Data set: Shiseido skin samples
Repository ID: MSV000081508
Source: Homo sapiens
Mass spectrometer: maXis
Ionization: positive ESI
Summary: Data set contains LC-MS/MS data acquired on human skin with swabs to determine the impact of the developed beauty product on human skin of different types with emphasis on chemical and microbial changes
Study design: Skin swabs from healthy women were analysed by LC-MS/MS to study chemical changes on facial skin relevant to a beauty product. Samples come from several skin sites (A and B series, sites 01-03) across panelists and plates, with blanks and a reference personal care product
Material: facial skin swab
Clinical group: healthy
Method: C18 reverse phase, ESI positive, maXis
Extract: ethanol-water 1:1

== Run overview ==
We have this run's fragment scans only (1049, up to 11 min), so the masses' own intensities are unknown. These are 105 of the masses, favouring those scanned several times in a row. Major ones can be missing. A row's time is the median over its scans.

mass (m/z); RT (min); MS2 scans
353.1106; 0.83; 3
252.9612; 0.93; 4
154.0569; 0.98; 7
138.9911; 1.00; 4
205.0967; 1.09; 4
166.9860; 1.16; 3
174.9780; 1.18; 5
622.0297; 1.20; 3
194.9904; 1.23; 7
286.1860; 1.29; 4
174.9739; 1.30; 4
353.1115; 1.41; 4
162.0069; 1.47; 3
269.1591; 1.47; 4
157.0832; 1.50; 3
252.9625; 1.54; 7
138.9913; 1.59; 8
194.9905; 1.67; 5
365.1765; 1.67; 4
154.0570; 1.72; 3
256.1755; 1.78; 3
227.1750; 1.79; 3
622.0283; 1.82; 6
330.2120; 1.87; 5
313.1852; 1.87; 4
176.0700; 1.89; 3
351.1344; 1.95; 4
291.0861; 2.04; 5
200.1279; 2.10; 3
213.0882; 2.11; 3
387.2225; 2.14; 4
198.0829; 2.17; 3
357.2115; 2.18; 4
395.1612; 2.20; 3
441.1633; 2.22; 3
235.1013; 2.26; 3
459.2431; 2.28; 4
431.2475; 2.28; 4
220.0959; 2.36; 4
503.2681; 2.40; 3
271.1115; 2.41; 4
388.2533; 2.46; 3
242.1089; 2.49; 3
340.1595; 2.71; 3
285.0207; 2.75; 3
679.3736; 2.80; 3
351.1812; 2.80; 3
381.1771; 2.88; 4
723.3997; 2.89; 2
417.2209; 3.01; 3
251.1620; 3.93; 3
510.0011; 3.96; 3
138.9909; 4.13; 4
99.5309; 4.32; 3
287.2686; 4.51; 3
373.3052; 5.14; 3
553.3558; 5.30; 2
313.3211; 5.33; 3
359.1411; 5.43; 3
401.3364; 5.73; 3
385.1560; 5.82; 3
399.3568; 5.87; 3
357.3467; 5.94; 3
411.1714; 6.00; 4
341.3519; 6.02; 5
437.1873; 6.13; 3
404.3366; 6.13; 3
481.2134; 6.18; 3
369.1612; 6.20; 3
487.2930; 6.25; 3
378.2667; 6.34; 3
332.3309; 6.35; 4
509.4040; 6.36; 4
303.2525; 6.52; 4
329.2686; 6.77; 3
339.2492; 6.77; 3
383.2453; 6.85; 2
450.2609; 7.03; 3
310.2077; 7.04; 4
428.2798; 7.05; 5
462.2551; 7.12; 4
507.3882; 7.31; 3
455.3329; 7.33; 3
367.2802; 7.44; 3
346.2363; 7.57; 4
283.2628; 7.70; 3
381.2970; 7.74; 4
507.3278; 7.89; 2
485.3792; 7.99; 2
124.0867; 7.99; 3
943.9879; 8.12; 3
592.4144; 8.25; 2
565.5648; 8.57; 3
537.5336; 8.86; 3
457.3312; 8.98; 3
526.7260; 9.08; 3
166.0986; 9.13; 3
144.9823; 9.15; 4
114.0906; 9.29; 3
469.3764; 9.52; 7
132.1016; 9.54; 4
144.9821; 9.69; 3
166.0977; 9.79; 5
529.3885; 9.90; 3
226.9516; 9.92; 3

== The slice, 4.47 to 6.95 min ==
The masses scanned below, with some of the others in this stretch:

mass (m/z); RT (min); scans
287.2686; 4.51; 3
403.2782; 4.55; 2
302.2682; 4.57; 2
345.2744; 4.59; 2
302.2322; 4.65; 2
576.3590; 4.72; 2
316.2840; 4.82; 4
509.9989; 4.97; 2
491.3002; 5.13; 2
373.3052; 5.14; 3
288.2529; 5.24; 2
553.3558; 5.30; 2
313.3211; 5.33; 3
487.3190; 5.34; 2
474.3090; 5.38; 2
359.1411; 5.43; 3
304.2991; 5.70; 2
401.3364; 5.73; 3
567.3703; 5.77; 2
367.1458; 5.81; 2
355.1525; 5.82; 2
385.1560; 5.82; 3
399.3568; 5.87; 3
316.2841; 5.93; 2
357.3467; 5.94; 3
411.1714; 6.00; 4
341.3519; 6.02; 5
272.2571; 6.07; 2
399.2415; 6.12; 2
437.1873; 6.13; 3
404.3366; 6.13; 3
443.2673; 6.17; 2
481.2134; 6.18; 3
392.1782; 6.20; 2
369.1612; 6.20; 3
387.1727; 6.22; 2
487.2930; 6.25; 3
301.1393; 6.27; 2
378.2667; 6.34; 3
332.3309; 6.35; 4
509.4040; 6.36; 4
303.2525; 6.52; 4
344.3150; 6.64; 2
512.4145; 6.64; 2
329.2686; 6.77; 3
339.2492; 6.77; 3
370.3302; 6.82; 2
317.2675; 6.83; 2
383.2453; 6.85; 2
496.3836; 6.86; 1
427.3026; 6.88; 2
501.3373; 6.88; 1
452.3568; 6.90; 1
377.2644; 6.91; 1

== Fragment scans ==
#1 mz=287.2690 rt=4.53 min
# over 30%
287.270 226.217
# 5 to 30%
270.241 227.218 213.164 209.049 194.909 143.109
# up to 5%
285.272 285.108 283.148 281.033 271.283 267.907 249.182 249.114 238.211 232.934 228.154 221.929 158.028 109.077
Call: Ion C16H35N2O2+, likely [M+H]+ of C16H34N2O2; structure open. A better scan would help confirm this. Estimated probability 0.92.
Fragment ions: m/z 226.217 C14H28NO+ | m/z 270.241 C16H32NO2+ | m/z 287.270 precursor
Candidates for C16H34N2O2 [M+H]+, with the chance of each: N-[2-(2-hydroxyethylamino)ethyl]dodecanamide, CCCCCCCCCCCC(=O)NCCNCCO, p=0.35 | other, p=0.65

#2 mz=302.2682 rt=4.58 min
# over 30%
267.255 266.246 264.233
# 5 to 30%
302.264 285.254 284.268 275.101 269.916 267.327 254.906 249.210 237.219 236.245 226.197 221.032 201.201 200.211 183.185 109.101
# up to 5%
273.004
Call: Best ion formula, uncertain: C17H36NO3+. A better scan would help confirm this.

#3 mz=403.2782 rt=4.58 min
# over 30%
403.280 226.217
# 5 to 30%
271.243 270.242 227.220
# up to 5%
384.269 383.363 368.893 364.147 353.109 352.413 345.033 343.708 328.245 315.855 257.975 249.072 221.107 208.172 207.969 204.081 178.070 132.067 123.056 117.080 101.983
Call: [M+H]+ of C20H38N2O6; a weak lead is CCCCCCCCCCCC(=O)NCCN(CCOCC(=O)O)CC(=O)O or something close to it. A better scan would help confirm this. Estimated probability 0.61.
Fragment ions: m/z 226.217 C14H28NO+ | m/z 270.242 C16H32NO2+ | m/z 403.280 precursor

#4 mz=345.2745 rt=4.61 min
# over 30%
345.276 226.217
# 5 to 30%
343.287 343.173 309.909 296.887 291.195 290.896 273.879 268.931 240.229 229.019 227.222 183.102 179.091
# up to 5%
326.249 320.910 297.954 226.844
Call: Ion C18H37N2O4+, likely [M+H]+ of C18H36N2O4; structure open. Estimated probability 0.78. Class: Carboxylic acids and derivatives. A better scan would help confirm this.
Fragment ions: m/z 183.102 C10H15O3+ | m/z 226.217 C14H28NO+ | m/z 345.276 precursor
Candidates for C18H36N2O4 [M+H]+, with the chance of each: CCCCCCCCCCCC(=O)NCCN(CCO)CC(=O)O, p=0.36 | other, p=0.64

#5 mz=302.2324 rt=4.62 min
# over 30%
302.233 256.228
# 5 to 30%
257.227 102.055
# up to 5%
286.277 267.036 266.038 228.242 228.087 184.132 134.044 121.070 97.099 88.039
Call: [M+H]+ of C16H31NO4; a weak lead is 2-[carboxymethyl(dodecyl)amino]acetic acid, CCCCCCCCCCCCN(CC(=O)O)CC(=O)O or something close to it. Estimated probability 0.63. Class: Carboxylic acids and derivatives.
Fragment ions: m/z 102.055 C4H8NO2+ | m/z 134.044 C4H8NO4+ | m/z 184.132 C10H18NO2+ | m/z 256.228 C15H30NO2+ | m/z 302.233 precursor

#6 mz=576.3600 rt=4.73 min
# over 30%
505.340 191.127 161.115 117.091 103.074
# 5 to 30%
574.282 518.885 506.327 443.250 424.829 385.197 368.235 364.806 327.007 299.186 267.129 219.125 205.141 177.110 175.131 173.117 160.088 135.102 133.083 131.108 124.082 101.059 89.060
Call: Ion C25H54NO13+, likely [M+NH4]+ of C25H50O13; structure open. A better scan would help confirm this. Estimated probability 0.82.
Fragment ions: m/z 89.060 C4H9O2+ | m/z 101.059 C5H9O2+ | m/z 103.074 C5H11O2+ | m/z 117.091 C6H13O2+ | m/z 131.108 C7H15O2+ | m/z 135.102 C6H15O3+ | m/z 173.117 C9H17O3+ | m/z 191.127 C9H19O4+ | m/z 219.125 C10H19O5+ | m/z 299.186 C16H27O5+ | m/z 443.250 C19H39O11+
Candidates, with the chance of each: COCCOCCOCCOCCOCCOCCOCCOCCOCCOCCOCCOC(C)=O as [M+NH4]+, p=0.19 | COCCOCCOCCOCCOCCOCCOCCOCCOCCOCCOCCC(=O)OC as [M+NH4]+, p=0.11 | COCCOCCOCCOCCOCCOCCOCCOCCOCCOCCOCCOCCON as [M+H]+, p=0.09 | COCCOCCOCCOCCOCCOCCOCCOCCOCCOCCOCCOCC=O as [M+NH4]+, p=0.08 | other, p=0.53

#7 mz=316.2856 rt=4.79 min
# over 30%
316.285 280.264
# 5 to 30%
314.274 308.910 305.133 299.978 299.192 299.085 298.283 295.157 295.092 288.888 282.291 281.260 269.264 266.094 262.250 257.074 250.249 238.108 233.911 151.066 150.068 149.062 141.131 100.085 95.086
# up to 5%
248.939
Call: Best ion formula, uncertain: C18H38NO3+. A better scan would help confirm this.

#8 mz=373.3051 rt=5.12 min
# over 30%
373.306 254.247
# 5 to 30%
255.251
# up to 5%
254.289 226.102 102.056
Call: [M+H]+ of C20H40N2O4; a weak lead is CCCCCCCCCCCCCC(=O)NCCN(CCO)CC(=O)O or something close to it. Estimated probability 0.55. Class: Carboxylic acids and derivatives.
Fragment ions: m/z 254.247 C16H32NO+ | m/z 373.306 precursor

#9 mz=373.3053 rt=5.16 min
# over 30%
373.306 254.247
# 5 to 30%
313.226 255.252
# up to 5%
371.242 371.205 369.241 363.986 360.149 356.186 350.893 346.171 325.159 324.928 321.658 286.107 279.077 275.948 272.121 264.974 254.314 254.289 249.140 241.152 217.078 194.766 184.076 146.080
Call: [M+H]+ of C20H40N2O4; a weak lead is CCCCCCCCCCCCCC(=O)NCCN(CCO)CC(=O)O or something close to it. Estimated probability 0.56. Class: Carboxylic acids and derivatives. A better scan would help confirm this.
Fragment ions: m/z 254.247 C16H32NO+ | m/z 373.306 precursor

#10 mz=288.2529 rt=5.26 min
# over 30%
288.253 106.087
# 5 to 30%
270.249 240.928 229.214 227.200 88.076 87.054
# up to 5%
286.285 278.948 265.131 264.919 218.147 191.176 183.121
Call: [M+H]+ of C16H33NO3; a weak lead is Lauryl diethanolamide, CCCCCCCCCCCC(=O)N(CCO)CCO or something close to it. Estimated probability 0.56. Class: Fatty Acyls. A better scan would help confirm this.
Fragment ions: m/z 88.076 C4H10NO+ | m/z 106.087 C4H12NO2+ | m/z 227.200 C14H27O2+ | m/z 229.214 C14H29O2+ | m/z 288.253 precursor
Candidates for C16H33NO3 [M+H]+, with the chance of each: Lauryl diethanolamide, CCCCCCCCCCCC(=O)N(CCO)CCO, p=0.31 | other, p=0.69

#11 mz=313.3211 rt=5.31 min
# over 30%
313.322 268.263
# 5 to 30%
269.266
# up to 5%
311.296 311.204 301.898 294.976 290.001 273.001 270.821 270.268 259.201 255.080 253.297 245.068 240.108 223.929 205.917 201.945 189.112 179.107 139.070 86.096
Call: Best ion formula, uncertain: C19H41N2O+. A better scan would help confirm this. Estimated probability 0.69.
Fragment ions: m/z 86.096 C5H12N+ | m/z 268.263 C17H34NO+ | m/z 313.322 precursor
Candidates for C19H40N2O [M+H]+, with the chance of each: N-[3-(dimethylamino)propyl]tetradecanamide, CCCCCCCCCCCCCC(=O)NCCCN(C)C, p=0.12 | N-[2-(dimethylamino)ethyl]pentadecanamide, CCCCCCCCCCCCCCC(=O)NCCN(C)C, p=0.06 | other, p=0.82

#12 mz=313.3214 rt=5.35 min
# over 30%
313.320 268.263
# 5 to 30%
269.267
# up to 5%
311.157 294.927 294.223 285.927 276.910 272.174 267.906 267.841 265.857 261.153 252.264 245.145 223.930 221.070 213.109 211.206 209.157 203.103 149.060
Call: Best ion formula, uncertain: C19H41N2O+. A better scan would help confirm this. Estimated probability 0.69.
Fragment ions: m/z 268.263 C17H34NO+ | m/z 313.320 precursor
Candidates for C19H40N2O [M+H]+, with the chance of each: N-[3-(dimethylamino)propyl]tetradecanamide, CCCCCCCCCCCCCC(=O)NCCCN(C)C, p=0.12 | N-[2-(dimethylamino)ethyl]pentadecanamide, CCCCCCCCCCCCCCC(=O)NCCN(C)C, p=0.06 | other, p=0.82

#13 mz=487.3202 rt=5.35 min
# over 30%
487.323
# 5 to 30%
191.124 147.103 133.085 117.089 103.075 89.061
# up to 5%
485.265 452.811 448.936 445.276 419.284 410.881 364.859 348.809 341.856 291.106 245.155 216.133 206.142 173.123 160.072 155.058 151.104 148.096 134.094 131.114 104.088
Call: Losses from the precursor: C3H6 to 445.276. Small ions: 148.096 C6H14NO3+, 89.061 C4H9O2+.

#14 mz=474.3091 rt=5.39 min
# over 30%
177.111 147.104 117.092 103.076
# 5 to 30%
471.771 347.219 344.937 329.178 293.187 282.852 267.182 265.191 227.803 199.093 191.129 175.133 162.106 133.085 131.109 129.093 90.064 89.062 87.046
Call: Small ions: 131.109 C7H15O2+, 89.062 C4H9O2+, 87.046 C4H7O2+.

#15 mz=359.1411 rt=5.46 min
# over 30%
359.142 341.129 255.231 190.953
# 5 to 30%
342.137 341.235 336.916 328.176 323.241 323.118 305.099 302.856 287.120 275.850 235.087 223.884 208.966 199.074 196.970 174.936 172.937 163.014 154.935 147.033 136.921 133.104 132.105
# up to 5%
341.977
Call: Losses from the precursor: H2O to 341.129, 2 H2O to 323.118.

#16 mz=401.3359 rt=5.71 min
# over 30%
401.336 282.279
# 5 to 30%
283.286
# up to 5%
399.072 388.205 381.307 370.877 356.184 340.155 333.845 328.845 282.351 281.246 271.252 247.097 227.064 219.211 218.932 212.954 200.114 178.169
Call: [M+H]+ of C22H44N2O4; a weak lead is CCCCCCCCCCCCCCCC(=O)NCCN(CCO)CC(=O)O or something close to it. Estimated probability 0.61.
Fragment ions: m/z 282.279 C18H36NO+ | m/z 401.336 precursor

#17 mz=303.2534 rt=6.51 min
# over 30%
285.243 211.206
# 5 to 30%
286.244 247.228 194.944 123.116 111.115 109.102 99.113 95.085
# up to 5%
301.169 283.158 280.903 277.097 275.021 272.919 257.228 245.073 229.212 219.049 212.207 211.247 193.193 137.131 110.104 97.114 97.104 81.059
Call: Tentative: MG 14:0 (C17H34O4, [M+H]+).
Fragment ions: m/z 95.085 C7H11+ | m/z 109.102 C8H13+ | m/z 111.115 C8H15+ | m/z 123.116 C9H15+ | m/z 193.193 C14H25+ | m/z 211.206 C14H27O+ | m/z 247.228 C14H31O3+ | m/z 285.243 C17H33O3+

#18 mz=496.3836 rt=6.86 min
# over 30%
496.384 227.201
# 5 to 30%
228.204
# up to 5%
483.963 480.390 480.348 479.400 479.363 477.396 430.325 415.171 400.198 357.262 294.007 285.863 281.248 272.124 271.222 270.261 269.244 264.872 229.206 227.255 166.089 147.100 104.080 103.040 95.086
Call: Best ion formula, uncertain: C25H54NO8+. This ion alone may not settle the call. Estimated probability 0.80.
Fragment ions: m/z 227.201 C14H27O2+ | m/z 496.384 precursor

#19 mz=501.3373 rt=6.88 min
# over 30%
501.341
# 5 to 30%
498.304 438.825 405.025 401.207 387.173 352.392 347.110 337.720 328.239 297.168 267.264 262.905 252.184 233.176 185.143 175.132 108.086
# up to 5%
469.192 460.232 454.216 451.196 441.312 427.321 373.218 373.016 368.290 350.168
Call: Best ion formula, uncertain: C25H50NaO8+. This ion alone may not settle the call.

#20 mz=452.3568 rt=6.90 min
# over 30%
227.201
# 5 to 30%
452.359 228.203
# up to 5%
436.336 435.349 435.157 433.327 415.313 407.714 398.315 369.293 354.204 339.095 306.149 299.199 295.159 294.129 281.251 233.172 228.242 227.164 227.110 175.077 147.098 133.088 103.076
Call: Best ion formula, uncertain: C23H50NO7+. Estimated probability 0.67.
Fragment ions: m/z 227.201 C14H27O2+ | m/z 452.359 precursor
Candidates for C23H46O7 [M+NH4]+, with the chance of each: CCCCCCCCCCCC(=O)OCCOCCOCCOCCOCCOC, p=0.48 | other, p=0.52

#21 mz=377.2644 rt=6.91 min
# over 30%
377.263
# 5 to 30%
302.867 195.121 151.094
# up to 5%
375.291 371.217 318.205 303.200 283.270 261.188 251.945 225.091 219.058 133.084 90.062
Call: Best ion formula, uncertain: C21H38NaO4+. This ion alone may not settle the call.

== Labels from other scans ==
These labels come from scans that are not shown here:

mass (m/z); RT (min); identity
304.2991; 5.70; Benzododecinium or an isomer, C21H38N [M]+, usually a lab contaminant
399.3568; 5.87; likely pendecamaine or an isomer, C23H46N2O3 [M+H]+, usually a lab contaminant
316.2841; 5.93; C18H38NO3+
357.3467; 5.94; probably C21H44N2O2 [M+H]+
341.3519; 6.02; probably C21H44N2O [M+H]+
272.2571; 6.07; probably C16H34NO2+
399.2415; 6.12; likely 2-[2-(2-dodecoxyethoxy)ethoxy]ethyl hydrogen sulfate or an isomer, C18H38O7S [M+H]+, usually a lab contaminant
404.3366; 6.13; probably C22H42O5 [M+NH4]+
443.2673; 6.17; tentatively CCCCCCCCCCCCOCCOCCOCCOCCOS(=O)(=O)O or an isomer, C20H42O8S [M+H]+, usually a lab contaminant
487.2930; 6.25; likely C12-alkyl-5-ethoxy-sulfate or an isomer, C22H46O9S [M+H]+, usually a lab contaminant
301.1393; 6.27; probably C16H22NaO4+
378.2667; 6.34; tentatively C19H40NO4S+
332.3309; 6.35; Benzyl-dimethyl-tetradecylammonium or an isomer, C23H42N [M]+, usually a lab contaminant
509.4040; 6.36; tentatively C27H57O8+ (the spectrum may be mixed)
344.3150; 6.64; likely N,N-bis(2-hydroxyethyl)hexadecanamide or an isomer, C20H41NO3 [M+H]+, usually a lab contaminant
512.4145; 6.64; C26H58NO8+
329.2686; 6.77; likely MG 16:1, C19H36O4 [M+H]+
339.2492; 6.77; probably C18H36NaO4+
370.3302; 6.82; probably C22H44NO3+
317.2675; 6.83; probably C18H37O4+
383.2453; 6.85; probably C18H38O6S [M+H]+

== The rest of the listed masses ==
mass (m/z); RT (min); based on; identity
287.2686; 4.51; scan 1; probably C16H34N2O2 [M+H]+
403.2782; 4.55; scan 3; tentatively CCCCCCCCCCCC(=O)NCCN(CCOCC(=O)O)CC(=O)O or an isomer, C20H38N2O6 [M+H]+, usually a lab contaminant
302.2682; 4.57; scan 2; tentatively C17H36NO3+
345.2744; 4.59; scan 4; probably C18H36N2O4 [M+H]+
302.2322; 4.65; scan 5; tentatively 2-[carboxymethyl(dodecyl)amino]acetic acid or an isomer, C16H31NO4 [M+H]+
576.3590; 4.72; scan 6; probably C25H50O13 [M+NH4]+
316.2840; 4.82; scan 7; tentatively C18H38NO3+
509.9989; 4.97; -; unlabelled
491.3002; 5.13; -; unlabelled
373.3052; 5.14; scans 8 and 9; tentatively CCCCCCCCCCCCCC(=O)NCCN(CCO)CC(=O)O or an isomer, C20H40N2O4 [M+H]+, usually a lab contaminant
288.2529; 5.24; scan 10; tentatively Lauryl diethanolamide or an isomer, C16H33NO3 [M+H]+, usually a lab contaminant
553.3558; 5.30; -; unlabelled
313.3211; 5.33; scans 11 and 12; tentatively C19H41N2O+
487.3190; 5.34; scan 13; unlabelled
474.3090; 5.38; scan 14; unlabelled
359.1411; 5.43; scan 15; unlabelled
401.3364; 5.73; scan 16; tentatively CCCCCCCCCCCCCCCC(=O)NCCN(CCO)CC(=O)O or an isomer, C22H44N2O4 [M+H]+, usually a lab contaminant
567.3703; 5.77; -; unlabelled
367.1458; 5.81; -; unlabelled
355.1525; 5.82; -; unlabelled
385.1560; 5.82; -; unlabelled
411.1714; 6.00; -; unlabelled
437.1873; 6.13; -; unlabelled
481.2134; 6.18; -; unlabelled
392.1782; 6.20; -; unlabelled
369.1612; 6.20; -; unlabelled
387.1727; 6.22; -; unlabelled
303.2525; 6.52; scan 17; tentatively MG 14:0 or an isomer, C17H34O4 [M+H]+
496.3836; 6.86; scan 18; tentatively C25H54NO8+
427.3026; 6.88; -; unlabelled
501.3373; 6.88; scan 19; tentatively C25H50NaO8+
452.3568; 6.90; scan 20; tentatively C23H50NO7+
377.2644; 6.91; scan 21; tentatively C21H38NaO4+